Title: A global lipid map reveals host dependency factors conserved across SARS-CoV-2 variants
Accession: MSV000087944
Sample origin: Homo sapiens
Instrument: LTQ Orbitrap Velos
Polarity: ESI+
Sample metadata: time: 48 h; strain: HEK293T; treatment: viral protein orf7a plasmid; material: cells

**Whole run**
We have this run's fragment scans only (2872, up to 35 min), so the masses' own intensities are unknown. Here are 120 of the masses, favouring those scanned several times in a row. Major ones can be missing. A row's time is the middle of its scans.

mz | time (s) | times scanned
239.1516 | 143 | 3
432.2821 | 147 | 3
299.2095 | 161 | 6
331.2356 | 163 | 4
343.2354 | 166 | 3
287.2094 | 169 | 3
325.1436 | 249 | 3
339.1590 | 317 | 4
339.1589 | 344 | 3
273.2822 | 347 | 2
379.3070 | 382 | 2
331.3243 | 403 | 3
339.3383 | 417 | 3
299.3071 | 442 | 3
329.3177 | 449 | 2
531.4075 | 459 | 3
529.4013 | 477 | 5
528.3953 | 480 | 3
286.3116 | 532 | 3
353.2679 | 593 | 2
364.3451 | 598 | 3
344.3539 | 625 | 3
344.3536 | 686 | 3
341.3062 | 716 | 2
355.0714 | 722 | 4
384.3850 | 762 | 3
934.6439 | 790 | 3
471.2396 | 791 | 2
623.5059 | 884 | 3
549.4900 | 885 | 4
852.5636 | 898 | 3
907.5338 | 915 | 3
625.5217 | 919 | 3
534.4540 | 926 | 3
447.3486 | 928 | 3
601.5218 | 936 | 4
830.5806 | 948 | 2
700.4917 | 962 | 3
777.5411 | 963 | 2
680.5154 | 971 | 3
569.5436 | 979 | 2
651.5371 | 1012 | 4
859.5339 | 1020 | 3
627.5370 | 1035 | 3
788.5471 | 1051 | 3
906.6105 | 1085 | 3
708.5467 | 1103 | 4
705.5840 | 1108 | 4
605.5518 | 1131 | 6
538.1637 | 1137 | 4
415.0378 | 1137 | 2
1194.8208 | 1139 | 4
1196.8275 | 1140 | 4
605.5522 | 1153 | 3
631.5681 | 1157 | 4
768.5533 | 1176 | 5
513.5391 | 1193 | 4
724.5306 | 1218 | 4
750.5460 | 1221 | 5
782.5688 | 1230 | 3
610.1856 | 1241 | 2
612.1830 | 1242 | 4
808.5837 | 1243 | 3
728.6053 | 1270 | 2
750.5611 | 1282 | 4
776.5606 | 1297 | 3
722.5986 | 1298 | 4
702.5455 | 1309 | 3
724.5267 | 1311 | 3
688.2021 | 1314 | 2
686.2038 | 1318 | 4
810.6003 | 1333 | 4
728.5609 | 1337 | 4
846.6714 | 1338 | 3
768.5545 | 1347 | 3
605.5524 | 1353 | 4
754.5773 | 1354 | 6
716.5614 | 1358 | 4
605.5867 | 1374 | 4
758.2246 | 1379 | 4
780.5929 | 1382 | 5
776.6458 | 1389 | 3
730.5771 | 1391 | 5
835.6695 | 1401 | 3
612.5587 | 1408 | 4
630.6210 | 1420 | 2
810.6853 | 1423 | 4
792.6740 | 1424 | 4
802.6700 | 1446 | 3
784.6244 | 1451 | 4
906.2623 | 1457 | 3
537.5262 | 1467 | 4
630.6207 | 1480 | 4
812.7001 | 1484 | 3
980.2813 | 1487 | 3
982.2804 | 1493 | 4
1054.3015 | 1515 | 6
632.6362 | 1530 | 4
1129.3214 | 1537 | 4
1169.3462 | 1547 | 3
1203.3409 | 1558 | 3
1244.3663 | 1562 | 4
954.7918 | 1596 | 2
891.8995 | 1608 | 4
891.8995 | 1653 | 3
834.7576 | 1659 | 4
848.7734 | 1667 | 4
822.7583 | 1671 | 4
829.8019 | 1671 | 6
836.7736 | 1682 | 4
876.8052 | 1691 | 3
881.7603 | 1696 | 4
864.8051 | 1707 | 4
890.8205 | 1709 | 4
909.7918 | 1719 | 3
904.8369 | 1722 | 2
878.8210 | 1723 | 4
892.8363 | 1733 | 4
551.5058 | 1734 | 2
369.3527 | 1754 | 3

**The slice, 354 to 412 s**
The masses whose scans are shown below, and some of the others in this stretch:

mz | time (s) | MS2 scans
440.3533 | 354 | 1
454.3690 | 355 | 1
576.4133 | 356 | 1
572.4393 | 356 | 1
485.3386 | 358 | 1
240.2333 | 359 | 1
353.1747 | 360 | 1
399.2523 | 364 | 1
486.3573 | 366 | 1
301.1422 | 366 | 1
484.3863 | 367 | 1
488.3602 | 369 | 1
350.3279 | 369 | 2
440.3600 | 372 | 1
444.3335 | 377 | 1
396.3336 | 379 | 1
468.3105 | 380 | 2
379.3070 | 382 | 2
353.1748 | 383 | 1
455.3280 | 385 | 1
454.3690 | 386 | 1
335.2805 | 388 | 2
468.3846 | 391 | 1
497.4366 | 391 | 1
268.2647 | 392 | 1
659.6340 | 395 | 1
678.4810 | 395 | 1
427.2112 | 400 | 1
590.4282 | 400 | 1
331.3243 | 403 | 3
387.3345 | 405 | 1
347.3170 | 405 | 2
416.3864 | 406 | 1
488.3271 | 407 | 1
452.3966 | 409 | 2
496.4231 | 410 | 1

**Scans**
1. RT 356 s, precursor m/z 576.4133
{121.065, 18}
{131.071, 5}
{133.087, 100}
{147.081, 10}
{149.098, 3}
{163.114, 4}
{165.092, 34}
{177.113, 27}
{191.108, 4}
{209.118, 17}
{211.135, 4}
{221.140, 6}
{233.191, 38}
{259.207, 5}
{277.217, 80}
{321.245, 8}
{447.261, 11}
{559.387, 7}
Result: Tentatively Anapoe-X-114, CC(C)(C)CC(C)(C)c1ccc(OCCOCCOCCOCCOCCOCCOCCOCCO)cc1 (C30H54O9, [M+NH4]+). (p = 0.61). Likely class: Benzene and substituted derivatives.
Assigned peaks:
  559.387 = C30H55O9+ loss of NH3
  447.261 = C22H39O9+ loss of C8H19N
  277.217 = C18H29O2+
  259.207 = C18H27O+
  233.191 = C16H25O+
  209.118 = C12H17O3+
  177.113 = C8H17O4+
  165.092 = C10H13O2+
  147.081 = C10H11O+
  133.087 = C6H13O3+
  131.071 = C6H11O3+
  121.065 = C8H9O+
Chance of each structure for C30H54O9 [M+NH4]+:
  Anapoe-X-114, CC(C)(C)CC(C)(C)c1ccc(OCCOCCOCCOCCOCCOCCOCCOCCO)cc1 0.61
  not listed 0.39

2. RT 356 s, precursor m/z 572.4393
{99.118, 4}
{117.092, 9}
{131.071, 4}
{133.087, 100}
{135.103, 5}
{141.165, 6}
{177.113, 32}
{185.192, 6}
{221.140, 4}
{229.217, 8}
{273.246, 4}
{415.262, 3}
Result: [M+NH4]+ of C28H58O10; a weak lead is CCCCCCCCCCOCCOCCOCCOCCOCCOCCOCCOCCOCCO or something close to it. (p = 0.50). Likely class: Organooxygen compounds.
Assigned peaks:
  229.217 = C14H29O2+
  221.140 = C10H21O5+
  185.192 = C12H25O+
  177.113 = C8H17O4+
  141.165 = C10H21+
  135.103 = C6H15O3+
  133.087 = C6H13O3+
  117.092 = C6H13O2+

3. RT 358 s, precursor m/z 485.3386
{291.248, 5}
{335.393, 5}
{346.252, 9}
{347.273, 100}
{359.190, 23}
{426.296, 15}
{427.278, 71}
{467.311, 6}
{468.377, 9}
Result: Tentative composition C29H45N2O4+. A better scan would help confirm this.

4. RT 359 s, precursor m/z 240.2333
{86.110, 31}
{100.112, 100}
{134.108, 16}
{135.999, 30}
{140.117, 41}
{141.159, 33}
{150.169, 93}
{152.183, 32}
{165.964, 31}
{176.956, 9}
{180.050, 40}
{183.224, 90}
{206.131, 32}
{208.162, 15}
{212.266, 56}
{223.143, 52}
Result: Tentative composition C15H30NO+. Much of the strong signal is not assigned to this ion.

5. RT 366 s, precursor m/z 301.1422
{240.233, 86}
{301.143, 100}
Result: Tentative composition C16H22NaO4+.

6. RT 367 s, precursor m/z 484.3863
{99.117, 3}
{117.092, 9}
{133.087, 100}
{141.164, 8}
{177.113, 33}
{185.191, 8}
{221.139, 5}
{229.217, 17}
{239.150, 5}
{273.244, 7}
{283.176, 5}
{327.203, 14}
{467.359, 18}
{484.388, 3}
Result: [M+NH4]+ of C24H50O8; a weak lead is CCCCCCCCCCOCCOCCOCCOCCOCCOCCOCCO or something close to it. (p = 0.56). Likely class: Organooxygen compounds.
Assigned peaks:
  484.388 = precursor
  467.359 = C24H51O8+ loss of NH3
  327.203 = C14H31O8+ loss of C10H23N
  283.176 = C12H27O7+
  239.150 = C10H23O6+
  229.217 = C14H29O2+
  221.139 = C10H21O5+
  185.191 = C12H25O+
  177.113 = C8H17O4+
  141.164 = C10H21+
  133.087 = C6H13O3+
  117.092 = C6H13O2+

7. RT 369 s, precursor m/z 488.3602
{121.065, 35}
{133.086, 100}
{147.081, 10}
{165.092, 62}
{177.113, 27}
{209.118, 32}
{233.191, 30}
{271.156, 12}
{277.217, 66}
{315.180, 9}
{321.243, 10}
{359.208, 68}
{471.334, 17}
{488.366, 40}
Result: Likely CC(C)(C)CC(C)(C)c1ccc(OCCOCCOCCOCCOCCOCCO)cc1 (C26H46O7, [M+NH4]+). (p = 0.73). Likely class: Benzene and substituted derivatives.
Assigned peaks:
  488.366 = precursor
  471.334 = C26H47O7+ loss of NH3
  359.208 = C18H31O7+ (piece *c1ccc(OCCOCCOCCOCCOCCOCCO)cc1)
  271.156 = C14H23O5+
  233.191 = C16H25O+ (piece *CCOc1ccc(C(C)(C)CC(C)(C)C)cc1)
  209.118 = C12H17O3+
  165.092 = C10H13O2+
  147.081 = C10H11O+
  121.065 = C8H9O+
Chance of each structure for C26H46O7 [M+NH4]+:
  CC(C)(C)CC(C)(C)c1ccc(OCCOCCOCCOCCOCCOCCO)cc1 0.73
  not listed 0.27

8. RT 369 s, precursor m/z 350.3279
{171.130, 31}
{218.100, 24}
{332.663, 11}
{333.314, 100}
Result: Tentative composition C19H44NO4+. Another ion of the same compound would help confirm this. Much of the strong signal is not assigned to this ion.

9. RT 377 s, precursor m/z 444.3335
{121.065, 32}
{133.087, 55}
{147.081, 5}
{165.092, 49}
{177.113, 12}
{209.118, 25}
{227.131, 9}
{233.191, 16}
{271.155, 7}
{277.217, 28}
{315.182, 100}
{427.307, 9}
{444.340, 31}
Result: Likely CC(C)(C)CC(C)(C)c1ccc(OCCOCCOCCOCCOCCO)cc1 (C24H42O6, [M+NH4]+). (p = 0.71). Likely class: Benzene and substituted derivatives.
Assigned peaks:
  427.307 = C24H43O6+ loss of NH3
  315.182 = C16H27O6+ (piece *c1ccc(OCCOCCOCCOCCOCCO)cc1)
  271.155 = C14H23O5+ loss of C10H23NO
  233.191 = C16H25O+ (piece *CCOc1ccc(C(C)(C)CC(C)(C)C)cc1)
  209.118 = C12H17O3+
  165.092 = C10H13O2+
  147.081 = C10H11O+
  121.065 = C8H9O+
Chance of each structure for C24H42O6 [M+NH4]+:
  CC(C)(C)CC(C)(C)c1ccc(OCCOCCOCCOCCOCCO)cc1 0.71
  CCCCCC(C)(C)c1ccc(OCCOCCOCCOCCOCCO)cc1 0.04
  not listed 0.25

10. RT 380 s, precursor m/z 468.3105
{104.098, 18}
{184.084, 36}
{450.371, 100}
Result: Composition C22H47NO7P+; not identified further. A better scan would help confirm this. Much of the strong signal is not assigned to this ion.

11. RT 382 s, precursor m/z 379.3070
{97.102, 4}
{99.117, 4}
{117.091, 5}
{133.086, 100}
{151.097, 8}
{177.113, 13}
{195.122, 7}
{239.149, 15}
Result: [M+H]+ of C20H42O6; a weak lead is 2-[2-[2-[2-(2-decoxyethoxy)ethoxy]ethoxy]ethoxy]ethanol, CCCCCCCCCCOCCOCCOCCOCCOCCO or something close to it. (p = 0.58). Likely class: Organooxygen compounds.
Assigned peaks:
  239.149 = C10H23O6+ loss of C10H20
  177.113 = C8H17O4+
  151.097 = C6H15O4+
  133.086 = C6H13O3+
  117.091 = C6H13O2+

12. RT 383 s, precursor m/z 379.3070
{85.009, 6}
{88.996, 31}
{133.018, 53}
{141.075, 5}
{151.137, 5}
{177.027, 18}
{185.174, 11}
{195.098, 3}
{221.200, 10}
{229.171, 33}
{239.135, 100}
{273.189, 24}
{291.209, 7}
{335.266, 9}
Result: Composition C20H43O6+; not identified further. A better scan would help confirm this. Much of the strong signal is not assigned to this ion.

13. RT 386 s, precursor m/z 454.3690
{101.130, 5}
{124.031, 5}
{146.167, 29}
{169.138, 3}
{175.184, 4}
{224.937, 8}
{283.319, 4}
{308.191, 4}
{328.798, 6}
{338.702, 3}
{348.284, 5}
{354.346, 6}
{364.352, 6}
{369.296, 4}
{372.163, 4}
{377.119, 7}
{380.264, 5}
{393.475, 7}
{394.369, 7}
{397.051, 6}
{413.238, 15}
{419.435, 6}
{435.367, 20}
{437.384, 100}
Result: Tentative composition C30H48NO2+. A better scan would help confirm this. Much of the strong signal is not assigned to this ion.

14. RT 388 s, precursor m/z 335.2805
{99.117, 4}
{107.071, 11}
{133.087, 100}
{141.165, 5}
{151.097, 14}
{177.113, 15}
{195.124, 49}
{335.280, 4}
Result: [M+H]+ of C18H38O5; a weak lead is 2-[2-[2-(2-decoxyethoxy)ethoxy]ethoxy]ethanol, CCCCCCCCCCOCCOCCOCCOCCO or something close to it. (p = 0.63).
Assigned peaks:
  335.280 = precursor
  195.124 = C8H19O5+ loss of C10H20
  151.097 = C6H15O4+ loss of C12H24O
  141.165 = C10H21+ loss of C8H18O5
  107.071 = C4H11O3+

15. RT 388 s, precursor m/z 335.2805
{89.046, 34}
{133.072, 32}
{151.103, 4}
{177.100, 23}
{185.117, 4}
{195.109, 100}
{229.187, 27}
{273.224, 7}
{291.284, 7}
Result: Composition C18H39O5+; not identified further. A better scan would help confirm this. Much of the strong signal is not assigned to this ion.

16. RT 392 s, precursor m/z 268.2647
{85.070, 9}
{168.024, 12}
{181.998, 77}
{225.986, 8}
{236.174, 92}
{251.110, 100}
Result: Tentative composition C17H34NO+. A better scan would help confirm this. Much of the strong signal is not assigned to this ion.

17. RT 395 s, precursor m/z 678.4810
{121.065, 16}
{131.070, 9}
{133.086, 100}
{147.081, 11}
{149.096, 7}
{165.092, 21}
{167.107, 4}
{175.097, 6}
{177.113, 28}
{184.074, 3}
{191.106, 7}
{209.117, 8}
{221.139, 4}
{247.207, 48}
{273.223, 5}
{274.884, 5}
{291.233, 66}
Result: [M+NH4]+ of C35H64O11; a weak lead is CCCCCCCCCc1ccc(OCCOCCOCCOCCOCCOCCOCCOCCOCCOCCO)cc1 or something close to it. (p = 0.52). Likely class: Phenol ethers.
Assigned peaks:
  291.233 = C19H31O2+
  273.223 = C19H29O+
  247.207 = C17H27O+
  177.113 = C8H17O4+
  175.097 = C8H15O4+
  167.107 = C10H15O2+
  165.092 = C10H13O2+
  149.096 = C10H13O+
  147.081 = C10H11O+
  133.086 = C6H13O3+
  131.070 = C6H11O3+
  121.065 = C8H9O+
Chance of each structure for C35H64O11 [M+NH4]+:
  CCCCCCCCCc1ccc(OCCOCCOCCOCCOCCOCCOCCOCCOCCOCCO)cc1 0.34
  CC(C)CC(C)CC(C)c1ccc(OCCOCCOCCOCCOCCOCCOCCOCCOCCOCCO)cc1 0.06
  CCC(C)CCC(CC)c1ccc(OCCOCCOCCOCCOCCOCCOCCOCCOCCOCCO)cc1 0.06
  CCCCCCC(C)(C)c1ccc(OCCOCCOCCOCCOCCOCCOCCOCCOCCOCCO)cc1 0.04
  CC(C)CCCCCCc1ccc(OCCOCCOCCOCCOCCOCCOCCOCCOCCOCCO)cc1 0.03
  not listed 0.47

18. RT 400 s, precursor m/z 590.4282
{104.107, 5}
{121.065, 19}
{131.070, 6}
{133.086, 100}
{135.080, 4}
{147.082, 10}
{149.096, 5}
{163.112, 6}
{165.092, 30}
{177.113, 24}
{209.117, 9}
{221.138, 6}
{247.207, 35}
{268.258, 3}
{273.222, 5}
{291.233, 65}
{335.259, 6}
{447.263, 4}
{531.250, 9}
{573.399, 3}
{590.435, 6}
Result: [M+NH4]+ of C31H56O9; a weak lead is CCCCCCCCCc1ccc(OCCOCCOCCOCCOCCOCCOCCOCCO)cc1 or something close to it. (p = 0.52). Likely class: Phenol ethers.
Assigned peaks:
  590.435 = precursor
  291.233 = C19H31O2+
  273.222 = C19H29O+
  247.207 = C17H27O+
  165.092 = C10H13O2+
  163.112 = C11H15O+
  149.096 = C10H13O+
  147.082 = C10H11O+
  131.070 = C6H11O3+
  121.065 = C8H9O+
Chance of each structure for C31H56O9 [M+NH4]+:
  CCCCCCCCCc1ccc(OCCOCCOCCOCCOCCOCCOCCOCCO)cc1 0.40
  CCCCCCC(C)(C)c1ccc(OCCOCCOCCOCCOCCOCCOCCOCCO)cc1 0.08
  CCCCC(CCCC)c1ccc(OCCOCCOCCOCCOCCOCCOCCOCCO)cc1 0.04
  CCC(C)CCC(CC)c1ccc(OCCOCCOCCOCCOCCOCCOCCOCCO)cc1 0.04
  not listed 0.44

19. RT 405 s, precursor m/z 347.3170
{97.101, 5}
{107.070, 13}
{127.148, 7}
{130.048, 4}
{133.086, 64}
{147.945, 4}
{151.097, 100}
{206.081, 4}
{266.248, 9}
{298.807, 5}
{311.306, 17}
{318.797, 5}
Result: [M+H]+ of C20H42O4; a weak lead is 2-[2-(2-tetradecoxyethoxy)ethoxy]ethanol, CCCCCCCCCCCCCCOCCOCCOCCO or something close to it. (p = 0.51). Likely class: Organooxygen compounds.
Assigned peaks:
  151.097 = C6H15O4+ loss of C14H28
  127.148 = C9H19+
  107.070 = C4H11O3+
  97.101 = C7H13+
Chance of each structure for C20H42O4 [M+H]+:
  2-[2-(2-tetradecoxyethoxy)ethoxy]ethanol, CCCCCCCCCCCCCCOCCOCCOCCO 0.40
  not listed 0.60

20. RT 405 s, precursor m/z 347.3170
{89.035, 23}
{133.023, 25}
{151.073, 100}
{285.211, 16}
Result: Composition C20H43O4+; not identified further. A better scan would help confirm this. Much of the strong signal is not assigned to this ion.

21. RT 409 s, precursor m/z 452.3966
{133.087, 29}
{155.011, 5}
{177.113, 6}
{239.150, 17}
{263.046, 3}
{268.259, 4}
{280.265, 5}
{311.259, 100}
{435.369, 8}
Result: Composition C24H54NO6+; not identified further. A better scan would help confirm this. Much of the strong signal is not assigned to this ion.

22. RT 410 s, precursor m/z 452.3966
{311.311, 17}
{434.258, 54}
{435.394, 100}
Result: Tentative composition C24H54NO6+. A better scan would help confirm this.

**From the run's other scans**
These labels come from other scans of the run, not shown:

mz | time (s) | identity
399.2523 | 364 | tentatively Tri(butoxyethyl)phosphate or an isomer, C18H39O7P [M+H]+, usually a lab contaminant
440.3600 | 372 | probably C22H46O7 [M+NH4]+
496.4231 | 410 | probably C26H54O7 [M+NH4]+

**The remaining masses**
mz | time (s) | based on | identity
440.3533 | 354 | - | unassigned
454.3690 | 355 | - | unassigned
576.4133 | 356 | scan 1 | tentatively Anapoe-X-114, C30H54O9 [M+NH4]+, usually a lab contaminant
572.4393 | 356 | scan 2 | tentatively CCCCCCCCCCOCCOCCOCCOCCOCCOCCOCCOCCOCCO or an isomer, C28H58O10 [M+NH4]+, usually a lab contaminant
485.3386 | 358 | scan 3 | tentatively C29H45N2O4+
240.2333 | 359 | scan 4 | tentatively C15H30NO+ (the spectrum may be mixed)
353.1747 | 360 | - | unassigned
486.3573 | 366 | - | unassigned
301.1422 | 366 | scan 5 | tentatively C16H22NaO4+
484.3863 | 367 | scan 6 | tentatively CCCCCCCCCCOCCOCCOCCOCCOCCOCCOCCO or an isomer, C24H50O8 [M+NH4]+, usually a lab contaminant
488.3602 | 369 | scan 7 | likely CC(C)(C)CC(C)(C)c1ccc(OCCOCCOCCOCCOCCOCCO)cc1, C26H46O7 [M+NH4]+, usually a lab contaminant
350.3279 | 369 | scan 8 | tentatively C19H44NO4+ (the spectrum may be mixed)
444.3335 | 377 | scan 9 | likely CC(C)(C)CC(C)(C)c1ccc(OCCOCCOCCOCCOCCO)cc1, C24H42O6 [M+NH4]+, usually a lab contaminant
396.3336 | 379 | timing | probably [M+NH4]+ of the molecule that gives 379.3070 (C20H42O6), usually a lab contaminant
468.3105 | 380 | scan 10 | probably C22H47NO7P+ (the spectrum may be mixed)
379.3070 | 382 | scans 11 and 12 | tentatively 2-[2-[2-[2-(2-decoxyethoxy)ethoxy]ethoxy]ethoxy]ethanol or an isomer, C20H42O6 [M+H]+, usually a lab contaminant
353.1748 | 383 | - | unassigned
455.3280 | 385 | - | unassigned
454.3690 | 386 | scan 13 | tentatively C30H48NO2+ (the spectrum may be mixed)
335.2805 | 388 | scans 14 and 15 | tentatively 2-[2-[2-(2-decoxyethoxy)ethoxy]ethoxy]ethanol or an isomer, C18H38O5 [M+H]+, usually a lab contaminant
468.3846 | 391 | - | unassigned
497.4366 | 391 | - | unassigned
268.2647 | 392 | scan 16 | tentatively C17H34NO+ (the spectrum may be mixed)
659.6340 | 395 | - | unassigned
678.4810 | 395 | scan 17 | tentatively CCCCCCCCCc1ccc(OCCOCCOCCOCCOCCOCCOCCOCCOCCOCCO)cc1 or an isomer, C35H64O11 [M+NH4]+, usually a lab contaminant
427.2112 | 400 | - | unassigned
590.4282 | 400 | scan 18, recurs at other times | tentatively CCCCCCCCCc1ccc(OCCOCCOCCOCCOCCOCCOCCOCCO)cc1 or an isomer, C31H56O9 [M+NH4]+, usually a lab contaminant (perhaps background, or a peak's tail)
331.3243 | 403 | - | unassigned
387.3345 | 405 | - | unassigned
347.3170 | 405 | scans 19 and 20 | tentatively 2-[2-(2-tetradecoxyethoxy)ethoxy]ethanol or an isomer, C20H42O4 [M+H]+, usually a lab contaminant
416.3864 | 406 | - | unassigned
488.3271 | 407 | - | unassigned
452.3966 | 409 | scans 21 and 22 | probably C24H54NO6+ (the spectrum may be mixed)

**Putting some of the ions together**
- At 382 s, 2 masses probably come from one molecule, tentatively 2-[2-[2-[2-(2-decoxyethoxy)ethoxy]ethoxy]ethoxy]ethanol or an isomer (C20H42O6), usually a lab contaminant: 379.3070 [M+H]+ and 396.3336 [M+NH4]+.